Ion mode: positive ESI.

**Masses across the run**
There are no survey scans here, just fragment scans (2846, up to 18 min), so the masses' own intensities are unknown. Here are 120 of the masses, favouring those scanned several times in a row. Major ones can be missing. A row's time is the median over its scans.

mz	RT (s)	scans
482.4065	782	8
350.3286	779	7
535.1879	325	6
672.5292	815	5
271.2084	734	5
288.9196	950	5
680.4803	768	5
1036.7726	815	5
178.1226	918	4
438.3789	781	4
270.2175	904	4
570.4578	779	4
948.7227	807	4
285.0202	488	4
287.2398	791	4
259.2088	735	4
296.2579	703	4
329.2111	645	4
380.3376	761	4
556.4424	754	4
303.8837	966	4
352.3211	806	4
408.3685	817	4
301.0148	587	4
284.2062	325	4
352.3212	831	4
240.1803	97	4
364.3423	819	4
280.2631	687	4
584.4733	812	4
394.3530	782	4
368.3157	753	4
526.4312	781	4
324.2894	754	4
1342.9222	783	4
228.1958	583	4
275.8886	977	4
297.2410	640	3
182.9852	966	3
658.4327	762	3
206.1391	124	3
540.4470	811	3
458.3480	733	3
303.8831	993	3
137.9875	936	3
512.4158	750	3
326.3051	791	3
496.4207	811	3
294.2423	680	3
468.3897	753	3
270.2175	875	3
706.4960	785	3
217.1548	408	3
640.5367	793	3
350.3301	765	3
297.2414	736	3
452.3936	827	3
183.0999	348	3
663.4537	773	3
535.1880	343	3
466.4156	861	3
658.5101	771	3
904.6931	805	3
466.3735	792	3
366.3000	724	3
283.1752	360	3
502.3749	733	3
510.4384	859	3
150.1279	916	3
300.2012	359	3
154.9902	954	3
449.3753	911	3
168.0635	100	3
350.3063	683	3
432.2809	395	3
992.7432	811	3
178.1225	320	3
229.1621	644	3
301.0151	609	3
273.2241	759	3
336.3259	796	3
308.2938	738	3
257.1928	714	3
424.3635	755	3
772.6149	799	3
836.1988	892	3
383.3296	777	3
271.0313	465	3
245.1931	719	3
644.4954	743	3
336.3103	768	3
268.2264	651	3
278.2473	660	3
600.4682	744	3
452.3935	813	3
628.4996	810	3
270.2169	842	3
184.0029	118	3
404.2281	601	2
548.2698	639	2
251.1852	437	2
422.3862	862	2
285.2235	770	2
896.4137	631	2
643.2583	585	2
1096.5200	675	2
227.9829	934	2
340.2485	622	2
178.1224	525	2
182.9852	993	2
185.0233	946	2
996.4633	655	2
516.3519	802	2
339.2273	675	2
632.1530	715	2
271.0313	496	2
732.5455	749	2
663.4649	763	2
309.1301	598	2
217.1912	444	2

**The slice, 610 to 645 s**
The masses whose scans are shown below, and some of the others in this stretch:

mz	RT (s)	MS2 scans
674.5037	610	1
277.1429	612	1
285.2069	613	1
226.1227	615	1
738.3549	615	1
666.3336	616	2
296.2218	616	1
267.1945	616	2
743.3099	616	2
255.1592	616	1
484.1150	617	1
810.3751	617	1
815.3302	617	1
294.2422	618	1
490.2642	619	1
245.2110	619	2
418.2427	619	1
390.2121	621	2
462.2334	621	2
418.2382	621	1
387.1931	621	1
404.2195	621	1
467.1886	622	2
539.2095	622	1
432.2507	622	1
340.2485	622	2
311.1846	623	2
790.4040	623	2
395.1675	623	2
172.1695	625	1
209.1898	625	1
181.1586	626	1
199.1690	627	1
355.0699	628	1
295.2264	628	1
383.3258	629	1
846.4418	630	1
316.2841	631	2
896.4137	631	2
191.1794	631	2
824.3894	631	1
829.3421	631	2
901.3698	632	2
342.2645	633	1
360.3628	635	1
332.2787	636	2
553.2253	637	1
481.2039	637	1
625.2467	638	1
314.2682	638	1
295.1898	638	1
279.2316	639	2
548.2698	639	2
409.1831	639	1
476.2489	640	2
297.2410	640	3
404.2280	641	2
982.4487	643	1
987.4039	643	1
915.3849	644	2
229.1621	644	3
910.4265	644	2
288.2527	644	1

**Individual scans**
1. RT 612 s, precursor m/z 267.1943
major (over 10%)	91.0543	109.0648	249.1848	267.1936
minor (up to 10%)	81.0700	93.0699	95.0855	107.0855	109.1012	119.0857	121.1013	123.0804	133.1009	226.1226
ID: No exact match. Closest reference: FA 18:2;O3 ([M+H-2H2O]+ 293.2111), shifted by -26.0157 (-C2H2). That gives C16H27O3+. The link is tentative.

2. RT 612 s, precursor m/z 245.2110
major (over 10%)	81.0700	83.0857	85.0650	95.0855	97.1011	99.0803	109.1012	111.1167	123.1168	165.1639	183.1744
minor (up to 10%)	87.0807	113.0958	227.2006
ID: C14H29O3+; most likely C14H28O3 as [M+H]+. No structure assigned. Estimated probability 0.87.

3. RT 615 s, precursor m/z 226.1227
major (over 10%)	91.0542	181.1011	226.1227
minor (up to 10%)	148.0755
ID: The ion is C15H16NO+. Estimated probability 1.00.

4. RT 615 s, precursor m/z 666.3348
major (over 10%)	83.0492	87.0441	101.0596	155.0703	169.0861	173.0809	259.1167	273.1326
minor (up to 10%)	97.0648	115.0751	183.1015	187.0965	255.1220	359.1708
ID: C30H52NO15+; most likely C30H48O15 as [M+NH4]+. No structure assigned. Estimated probability 0.98. Class: Carboxylic acids and derivatives.

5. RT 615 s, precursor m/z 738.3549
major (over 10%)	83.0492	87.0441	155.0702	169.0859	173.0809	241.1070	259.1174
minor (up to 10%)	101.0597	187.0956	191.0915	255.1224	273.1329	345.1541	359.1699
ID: C33H56NO17+; most likely C33H52O17 as [M+NH4]+. No structure assigned. Estimated probability 0.98. Class: Carboxylic acids and derivatives.

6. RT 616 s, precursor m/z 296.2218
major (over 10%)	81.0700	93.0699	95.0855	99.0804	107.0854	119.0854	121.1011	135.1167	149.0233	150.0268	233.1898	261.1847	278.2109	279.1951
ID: The ion is C17H30NO3+. Estimated probability 1.00.

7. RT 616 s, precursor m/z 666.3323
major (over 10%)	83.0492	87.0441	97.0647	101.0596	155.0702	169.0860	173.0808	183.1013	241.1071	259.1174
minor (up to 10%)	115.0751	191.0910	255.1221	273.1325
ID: C30H52NO15+; most likely C30H48O15 as [M+NH4]+. No structure assigned. Estimated probability 0.97. Class: Carboxylic acids and derivatives.

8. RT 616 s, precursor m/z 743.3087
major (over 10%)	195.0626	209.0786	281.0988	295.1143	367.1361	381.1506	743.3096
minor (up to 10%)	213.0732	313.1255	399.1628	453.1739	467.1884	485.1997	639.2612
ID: Elutes with scan 5, and the two masses fit one molecule, C33H52O17, as [M+NH4]+ there and [M+Na]+ here. That would make the ion C33H52NaO17+.
Chance of each structure for C33H52O17 [M+Na]+:
- COC(=O)CC(C)OC(=O)CC(C)OC(=O)CC(C)OC(=O)CC(C)OC(=O)CC(C)OC(=O)CC(C)OC(=O)CC(C)OC(=O)CC(C)O (in silico) 16%
- something else 84%

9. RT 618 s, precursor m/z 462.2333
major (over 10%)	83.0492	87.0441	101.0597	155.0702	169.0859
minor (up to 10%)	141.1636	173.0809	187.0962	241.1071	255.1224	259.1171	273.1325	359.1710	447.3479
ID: Tentative composition C21H36NO10+. Estimated probability 0.51.

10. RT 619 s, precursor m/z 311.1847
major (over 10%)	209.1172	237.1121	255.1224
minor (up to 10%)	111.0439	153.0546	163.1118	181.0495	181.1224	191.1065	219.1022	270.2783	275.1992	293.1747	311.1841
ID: Neutral losses: C4H8 to 255.1224. C17H27O5+; most likely C17H26O5 as [M+H]+. No structure assigned. Estimated probability 0.83.

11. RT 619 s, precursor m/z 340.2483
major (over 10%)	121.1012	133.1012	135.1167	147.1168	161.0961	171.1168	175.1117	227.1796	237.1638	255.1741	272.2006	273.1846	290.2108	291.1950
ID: The ion is C19H34NO4+. Estimated probability 0.99.

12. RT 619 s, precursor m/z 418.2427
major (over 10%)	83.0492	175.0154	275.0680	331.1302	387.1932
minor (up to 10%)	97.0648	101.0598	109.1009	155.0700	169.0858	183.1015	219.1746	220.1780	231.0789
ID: Small ions: 97.0648 C6H9O+, 83.0492 C5H7O+.

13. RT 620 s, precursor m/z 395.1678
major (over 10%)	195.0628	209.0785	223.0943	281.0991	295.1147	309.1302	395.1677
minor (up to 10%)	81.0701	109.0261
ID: C18H28NaO8+; most likely C18H28O8 as [M+Na]+. No structure assigned. Estimated probability 0.81. Class: Carboxylic acids and derivatives.
Chance of each structure for C18H28O8 [M+Na]+:
- CC1CCCC(=O)OC(C)CC(=O)OC(C)CC(=O)OC(C)CC(=O)O1 (in silico) 15%
- something else 85%

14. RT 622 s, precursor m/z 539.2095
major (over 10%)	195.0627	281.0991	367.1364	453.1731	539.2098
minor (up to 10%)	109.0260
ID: The ion is C24H36NaO12+. Estimated probability 1.00.

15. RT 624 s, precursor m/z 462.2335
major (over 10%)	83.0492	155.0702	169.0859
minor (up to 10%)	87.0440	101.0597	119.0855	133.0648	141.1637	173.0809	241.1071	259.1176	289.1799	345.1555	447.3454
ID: Tentative composition C21H36NO10+. Estimated probability 0.51.

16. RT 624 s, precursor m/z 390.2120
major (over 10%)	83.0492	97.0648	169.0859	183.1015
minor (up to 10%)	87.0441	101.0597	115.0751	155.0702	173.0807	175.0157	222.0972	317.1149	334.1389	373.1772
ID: Elutes with scan 13, and together they fit one molecule, C18H28O8, as [M+Na]+ there and [M+NH4]+ here. So this ion is probably C18H32NO8+.

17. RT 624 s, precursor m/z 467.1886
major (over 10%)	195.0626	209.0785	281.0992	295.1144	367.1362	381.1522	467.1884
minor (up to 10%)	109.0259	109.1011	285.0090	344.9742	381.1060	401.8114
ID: C21H32NaO10+; most likely C21H32O10 as [M+Na]+. No structure assigned. Estimated probability 0.80.
Chance of each structure for C21H32O10 [M+Na]+:
- CC1CCC(=O)OC(C)CC(=O)OC(C)CC(=O)OC(C)CC(=O)OC(C)CC(=O)O1 (in silico) 19%
- something else 81%

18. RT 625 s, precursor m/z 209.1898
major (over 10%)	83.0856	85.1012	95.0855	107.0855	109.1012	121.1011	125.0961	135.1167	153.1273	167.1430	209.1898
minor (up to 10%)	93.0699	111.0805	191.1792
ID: The ion is C14H25O+. Estimated probability 1.00.

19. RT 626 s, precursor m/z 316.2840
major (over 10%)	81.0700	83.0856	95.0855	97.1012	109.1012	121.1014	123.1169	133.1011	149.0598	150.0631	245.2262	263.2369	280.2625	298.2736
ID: Neutral losses: H2O to 298.2736, 2 H2O to 280.2625. Tentative composition C18H38NO3+. Estimated probability 0.86.

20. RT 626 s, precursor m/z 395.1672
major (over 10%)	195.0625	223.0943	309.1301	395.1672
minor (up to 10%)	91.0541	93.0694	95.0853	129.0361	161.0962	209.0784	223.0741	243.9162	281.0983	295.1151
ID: C18H28NaO8+; most likely C18H28O8 as [M+Na]+. No structure assigned. Estimated probability 0.81. Class: Carboxylic acids and derivatives.
Chance of each structure for C18H28O8 [M+Na]+:
- CC1CCCC(=O)OC(C)CC(=O)OC(C)CC(=O)OC(C)CC(=O)O1 (in silico) 15%
- something else 85%

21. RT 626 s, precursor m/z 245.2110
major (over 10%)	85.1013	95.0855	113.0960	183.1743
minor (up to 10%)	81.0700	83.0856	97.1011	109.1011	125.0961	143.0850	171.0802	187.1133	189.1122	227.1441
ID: C14H29O3+; most likely C14H28O3 as [M+H]+. No structure assigned. Estimated probability 0.95.

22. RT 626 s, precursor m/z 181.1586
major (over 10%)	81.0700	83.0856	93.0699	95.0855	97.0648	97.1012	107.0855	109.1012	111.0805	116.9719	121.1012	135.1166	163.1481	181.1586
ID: The ion is C12H21O+. Estimated probability 1.00.

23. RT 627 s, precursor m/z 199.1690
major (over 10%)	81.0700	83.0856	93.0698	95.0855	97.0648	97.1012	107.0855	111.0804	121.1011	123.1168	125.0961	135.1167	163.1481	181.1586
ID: Neutral losses: H2O to 181.1586, 2 H2O to 163.1481. Tentatively 5-Dodecanolide, CCCCCCCC1CCCC(=O)O1 (C12H22O2, [M+H]+). Estimated probability 0.69. Class: Lactones.
Chance of each structure for C12H22O2 [M+H]+:
- 5-Dodecanolide, CCCCCCCC1CCCC(=O)O1 69%
- gamma-Dodecalactone, CCCCCCCCC1CCC(=O)O1 5%
- 7-Hexyloxepan-2-one, CCCCCCC1CCCCC(=O)O1 5%
- something else 21%

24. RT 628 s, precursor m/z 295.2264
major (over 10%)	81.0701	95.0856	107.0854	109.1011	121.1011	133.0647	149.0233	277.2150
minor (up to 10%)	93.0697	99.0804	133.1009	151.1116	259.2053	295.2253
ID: The ion is C18H31O3+. Estimated probability 1.00.

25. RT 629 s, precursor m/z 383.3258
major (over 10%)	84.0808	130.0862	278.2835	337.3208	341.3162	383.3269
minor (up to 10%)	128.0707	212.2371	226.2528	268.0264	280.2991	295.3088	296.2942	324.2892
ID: C22H43N2O3+; most likely C22H42N2O3 as [M+H]+. No structure assigned. Estimated probability 0.74. Class: Carboxylic acids and derivatives.
Chance of each structure for C22H42N2O3 [M+H]+:
- CCCCC=CCCCCCCCCNCCCCC(NC(C)=O)C(=O)O (in silico) 15%
- something else 85%

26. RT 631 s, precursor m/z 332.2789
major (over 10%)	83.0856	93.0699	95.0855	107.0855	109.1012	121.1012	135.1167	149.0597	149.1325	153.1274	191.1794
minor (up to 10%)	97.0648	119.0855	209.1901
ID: C18H38NO4+; most likely C18H34O4 as [M+NH4]+. No structure assigned. Estimated probability 0.89.
Chance of each structure for C18H34O4 [M+NH4]+:
- CC(C)CC(C)(C#CC(C)(CC(C)C)OCCO)OCCO 29%
- something else 71%

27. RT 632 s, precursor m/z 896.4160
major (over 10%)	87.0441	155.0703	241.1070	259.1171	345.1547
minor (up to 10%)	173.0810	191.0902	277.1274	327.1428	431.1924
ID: [M+NH4]+ of C40H62O21, probably CC(O)CC(=O)OC(C)CC(=O)OC(C)CC(=O)OC(C)CC(=O)OC(C)CC(=O)OC(C)CC(=O)OC(C)CC(=O)OC(C)CC(=O)OC(C)CC(=O)OC(C)CC(=O)O. Estimated probability 0.72. Class: Carboxylic acids and derivatives.
Chance of each structure for C40H62O21 [M+NH4]+:
- CC(O)CC(=O)OC(C)CC(=O)OC(C)CC(=O)OC(C)CC(=O)OC(C)CC(=O)OC(C)CC(=O)OC(C)CC(=O)OC(C)CC(=O)OC(C)CC(=O)OC(C)CC(=O)O 72%
- something else 28%

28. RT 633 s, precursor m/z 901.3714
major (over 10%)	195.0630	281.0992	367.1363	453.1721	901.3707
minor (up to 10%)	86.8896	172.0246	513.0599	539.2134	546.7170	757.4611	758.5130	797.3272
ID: Elutes with scan 27, and the two masses fit one molecule, C40H62O21, as [M+NH4]+ there and [M+Na]+ here. [M+Na]+ of C40H62O21, probably CC(O)CC(=O)OC(C)CC(=O)OC(C)CC(=O)OC(C)CC(=O)OC(C)CC(=O)OC(C)CC(=O)OC(C)CC(=O)OC(C)CC(=O)OC(C)CC(=O)OC(C)CC(=O)O. Estimated probability 0.73. Class: Carboxylic acids and derivatives.
Chance of each structure for C40H62O21 [M+Na]+:
- CC(O)CC(=O)OC(C)CC(=O)OC(C)CC(=O)OC(C)CC(=O)OC(C)CC(=O)OC(C)CC(=O)OC(C)CC(=O)OC(C)CC(=O)OC(C)CC(=O)OC(C)CC(=O)O 73%
- something else 27%

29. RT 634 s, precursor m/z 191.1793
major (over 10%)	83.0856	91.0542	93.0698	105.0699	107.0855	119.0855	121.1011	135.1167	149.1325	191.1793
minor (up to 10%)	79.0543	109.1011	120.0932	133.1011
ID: The ion is C14H23+. May be an in-source fragment. Estimated probability 1.00.

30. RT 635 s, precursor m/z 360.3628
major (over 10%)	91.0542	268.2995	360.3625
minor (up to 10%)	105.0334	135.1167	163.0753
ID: [M]+ of C25H46N; a weak lead is Cetalkonium, CCCCCCCCCCCCCCCC[N+](C)(C)Cc1ccccc1 or something close to it. Estimated probability 0.65. Class: Benzene and substituted derivatives.

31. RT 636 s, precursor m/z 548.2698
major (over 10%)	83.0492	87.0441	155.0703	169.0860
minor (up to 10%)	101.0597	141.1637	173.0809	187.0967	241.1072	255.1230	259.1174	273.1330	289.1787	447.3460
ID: C25H42NO12+; most likely C25H38O12 as [M+NH4]+. No structure assigned. Estimated probability 0.97.

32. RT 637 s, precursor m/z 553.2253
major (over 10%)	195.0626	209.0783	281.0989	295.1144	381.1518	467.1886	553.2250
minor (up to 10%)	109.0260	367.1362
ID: Comes out with scan 31, and the two masses fit one molecule, C25H38O12, as [M+NH4]+ there and [M+Na]+ here. That would make the ion C25H38NaO12+.
Chance of each structure for C25H38O12 [M+Na]+:
- CC1CCC(=O)OC(C)CC(=O)OC(C)CC(=O)OC(C)CC(=O)OC(C)CC(=O)OC(C)CC(=O)O1 (in silico) 12%
- CCC1CC(=O)OC(C)CC(=O)OC(C)CC(=O)OC(C)CC(=O)OC(C)CC(=O)OC(C)CC(=O)O1 (in silico) 7%
- something else 81%

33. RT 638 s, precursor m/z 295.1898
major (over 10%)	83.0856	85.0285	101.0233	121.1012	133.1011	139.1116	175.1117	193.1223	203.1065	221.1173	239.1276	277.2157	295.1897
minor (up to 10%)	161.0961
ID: C17H27O4+; most likely C17H26O4 as [M+H]+. No structure assigned. Estimated probability 0.86.

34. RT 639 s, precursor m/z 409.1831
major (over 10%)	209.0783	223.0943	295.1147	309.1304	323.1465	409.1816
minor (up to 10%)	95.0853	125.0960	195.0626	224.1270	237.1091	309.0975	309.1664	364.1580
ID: C19H30NaO8+; most likely C19H30O8 as [M+Na]+. No structure assigned. Estimated probability 0.95.

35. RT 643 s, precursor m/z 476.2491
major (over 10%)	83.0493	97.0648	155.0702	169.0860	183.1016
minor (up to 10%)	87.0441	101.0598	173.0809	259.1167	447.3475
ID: Small ions: 155.0702 C8H11O3+, 97.0648 C6H9O+, 83.0493 C5H7O+. Tentative formulas, best first: C22H38NO10+ 0.89. If right, neutral C22H34O10, [M+NH4]+.

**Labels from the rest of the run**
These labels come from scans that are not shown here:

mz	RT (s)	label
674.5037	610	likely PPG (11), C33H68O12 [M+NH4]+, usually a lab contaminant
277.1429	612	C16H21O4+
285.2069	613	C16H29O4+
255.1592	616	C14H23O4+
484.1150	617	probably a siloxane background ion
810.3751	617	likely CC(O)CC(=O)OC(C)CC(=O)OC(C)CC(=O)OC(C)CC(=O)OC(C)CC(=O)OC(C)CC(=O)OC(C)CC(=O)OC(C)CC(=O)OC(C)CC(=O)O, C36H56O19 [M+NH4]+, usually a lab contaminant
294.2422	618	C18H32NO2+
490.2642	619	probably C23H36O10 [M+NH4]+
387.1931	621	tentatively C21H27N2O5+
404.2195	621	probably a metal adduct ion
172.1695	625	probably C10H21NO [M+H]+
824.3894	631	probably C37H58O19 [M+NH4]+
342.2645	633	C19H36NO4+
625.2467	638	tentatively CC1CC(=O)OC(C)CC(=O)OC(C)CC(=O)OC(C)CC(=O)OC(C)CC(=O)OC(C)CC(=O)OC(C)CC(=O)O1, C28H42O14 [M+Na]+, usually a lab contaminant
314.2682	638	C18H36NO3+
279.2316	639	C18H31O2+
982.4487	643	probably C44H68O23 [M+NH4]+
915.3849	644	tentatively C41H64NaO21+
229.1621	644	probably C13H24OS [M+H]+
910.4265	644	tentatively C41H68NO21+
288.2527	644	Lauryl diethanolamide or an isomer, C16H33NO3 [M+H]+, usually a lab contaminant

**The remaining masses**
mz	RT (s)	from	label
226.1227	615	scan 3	C15H16NO+
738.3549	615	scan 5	probably C33H52O17 [M+NH4]+
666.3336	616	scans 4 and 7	probably C30H48O15 [M+NH4]+
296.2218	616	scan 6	C17H30NO3+
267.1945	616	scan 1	C16H27O3+
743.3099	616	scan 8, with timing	probably [M+Na]+ of the molecule that gives 738.3549 (C33H52O17)
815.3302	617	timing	probably [M+Na]+ of the molecule that gives 810.3751 (C36H56O19), usually a lab contaminant
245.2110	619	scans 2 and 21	probably C14H28O3 [M+H]+
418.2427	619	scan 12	unknown
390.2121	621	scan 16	probably C18H28O8 [M+NH4]+
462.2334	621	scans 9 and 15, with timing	probably [M+NH4]+ of the molecule that gives 467.1886 (C21H32O10)
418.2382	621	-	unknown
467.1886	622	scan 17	probably C21H32O10 [M+Na]+
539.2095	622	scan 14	C24H36NaO12+
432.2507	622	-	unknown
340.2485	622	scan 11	C19H34NO4+
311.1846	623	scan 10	probably C17H26O5 [M+H]+
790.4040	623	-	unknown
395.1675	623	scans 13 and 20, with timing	probably [M+Na]+ of the molecule that gives 390.2121 (C18H28O8)
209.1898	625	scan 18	C14H25O+
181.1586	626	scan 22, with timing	probably [M+H-H2O]+ of the molecule that gives 199.1690 (tentatively 5-Dodecanolide)
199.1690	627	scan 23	tentatively 5-Dodecanolide, C12H22O2 [M+H]+
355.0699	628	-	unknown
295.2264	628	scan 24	C18H31O3+
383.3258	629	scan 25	probably C22H42N2O3 [M+H]+
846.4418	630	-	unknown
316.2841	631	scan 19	tentatively C18H38NO3+
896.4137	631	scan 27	likely CC(O)CC(=O)OC(C)CC(=O)OC(C)CC(=O)OC(C)CC(=O)OC(C)CC(=O)OC(C)CC(=O)OC(C)CC(=O)OC(C)CC(=O)OC(C)CC(=O)OC(C)CC(=O)O, C40H62O21 [M+NH4]+
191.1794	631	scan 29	C14H23+
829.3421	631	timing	probably [M+Na]+ of the molecule that gives 824.3894 (C37H58O19)
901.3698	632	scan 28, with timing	probably [M+Na]+ of the molecule that gives 896.4137 (C40H62O21)
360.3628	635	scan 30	tentatively Cetalkonium or an isomer, C25H46N [M]+, usually a lab contaminant
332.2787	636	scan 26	probably C18H34O4 [M+NH4]+
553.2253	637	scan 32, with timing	probably [M+Na]+ of the molecule that gives 548.2698 (C25H38O12)
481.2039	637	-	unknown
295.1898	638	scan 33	probably C17H26O4 [M+H]+
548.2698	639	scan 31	probably C25H38O12 [M+NH4]+
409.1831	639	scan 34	probably C19H30O8 [M+Na]+
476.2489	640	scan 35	unknown
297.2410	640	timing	probably [M+H-H2O]+ of the molecule that gives 332.2787 (C18H34O4)
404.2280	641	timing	probably [M+NH4]+ of the molecule that gives 409.1831 (C19H30O8)
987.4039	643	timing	probably [M+Na]+ of the molecule that gives 982.4487 (C44H68O23)

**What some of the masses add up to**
- At 615 s, 2 masses probably come from one molecule, C33H52O17: 738.3549 [M+NH4]+ and 743.3099 [M+Na]+.
- At 617 s, 2 masses probably come from one molecule, likely CC(O)CC(=O)OC(C)CC(=O)OC(C)CC(=O)OC(C)CC(=O)OC(C)CC(=O)OC(C)CC(=O)OC(C)CC(=O)OC(C)CC(=O)OC(C)CC(=O)O (C36H56O19), usually a lab contaminant: 810.3751 [M+NH4]+ and 815.3302 [M+Na]+.
- At 621 s, 2 masses probably come from one molecule, C18H28O8: 390.2121 [M+NH4]+ and 395.1675 [M+Na]+.
- At 622 s, 2 masses probably come from one molecule, C21H32O10: 467.1886 [M+Na]+ and 462.2334 [M+NH4]+.
- At 627 s, 2 masses probably come from one molecule, tentatively 5-Dodecanolide (C12H22O2): 199.1690 [M+H]+ and 181.1586 [M+H-H2O]+.
- At 631 s, 2 masses probably come from one molecule, likely CC(O)CC(=O)OC(C)CC(=O)OC(C)CC(=O)OC(C)CC(=O)OC(C)CC(=O)OC(C)CC(=O)OC(C)CC(=O)OC(C)CC(=O)OC(C)CC(=O)OC(C)CC(=O)O (C40H62O21): 896.4137 [M+NH4]+ and 901.3698 [M+Na]+.
- At 631 s, 2 masses probably come from one molecule, C37H58O19: 824.3894 [M+NH4]+ and 829.3421 [M+Na]+.
- At 636 s, 2 masses probably come from one molecule, C18H34O4: 332.2787 [M+NH4]+ and 297.2410 [M+H-H2O]+.
- At 639 s, 2 masses probably come from one molecule, C25H38O12: 548.2698 [M+NH4]+ and 553.2253 [M+Na]+.
- At 639 s, 2 masses probably come from one molecule, C19H30O8: 409.1831 [M+Na]+ and 404.2280 [M+NH4]+.
- At 643 s, 2 masses probably come from one molecule, C44H68O23: 982.4487 [M+NH4]+ and 987.4039 [M+Na]+.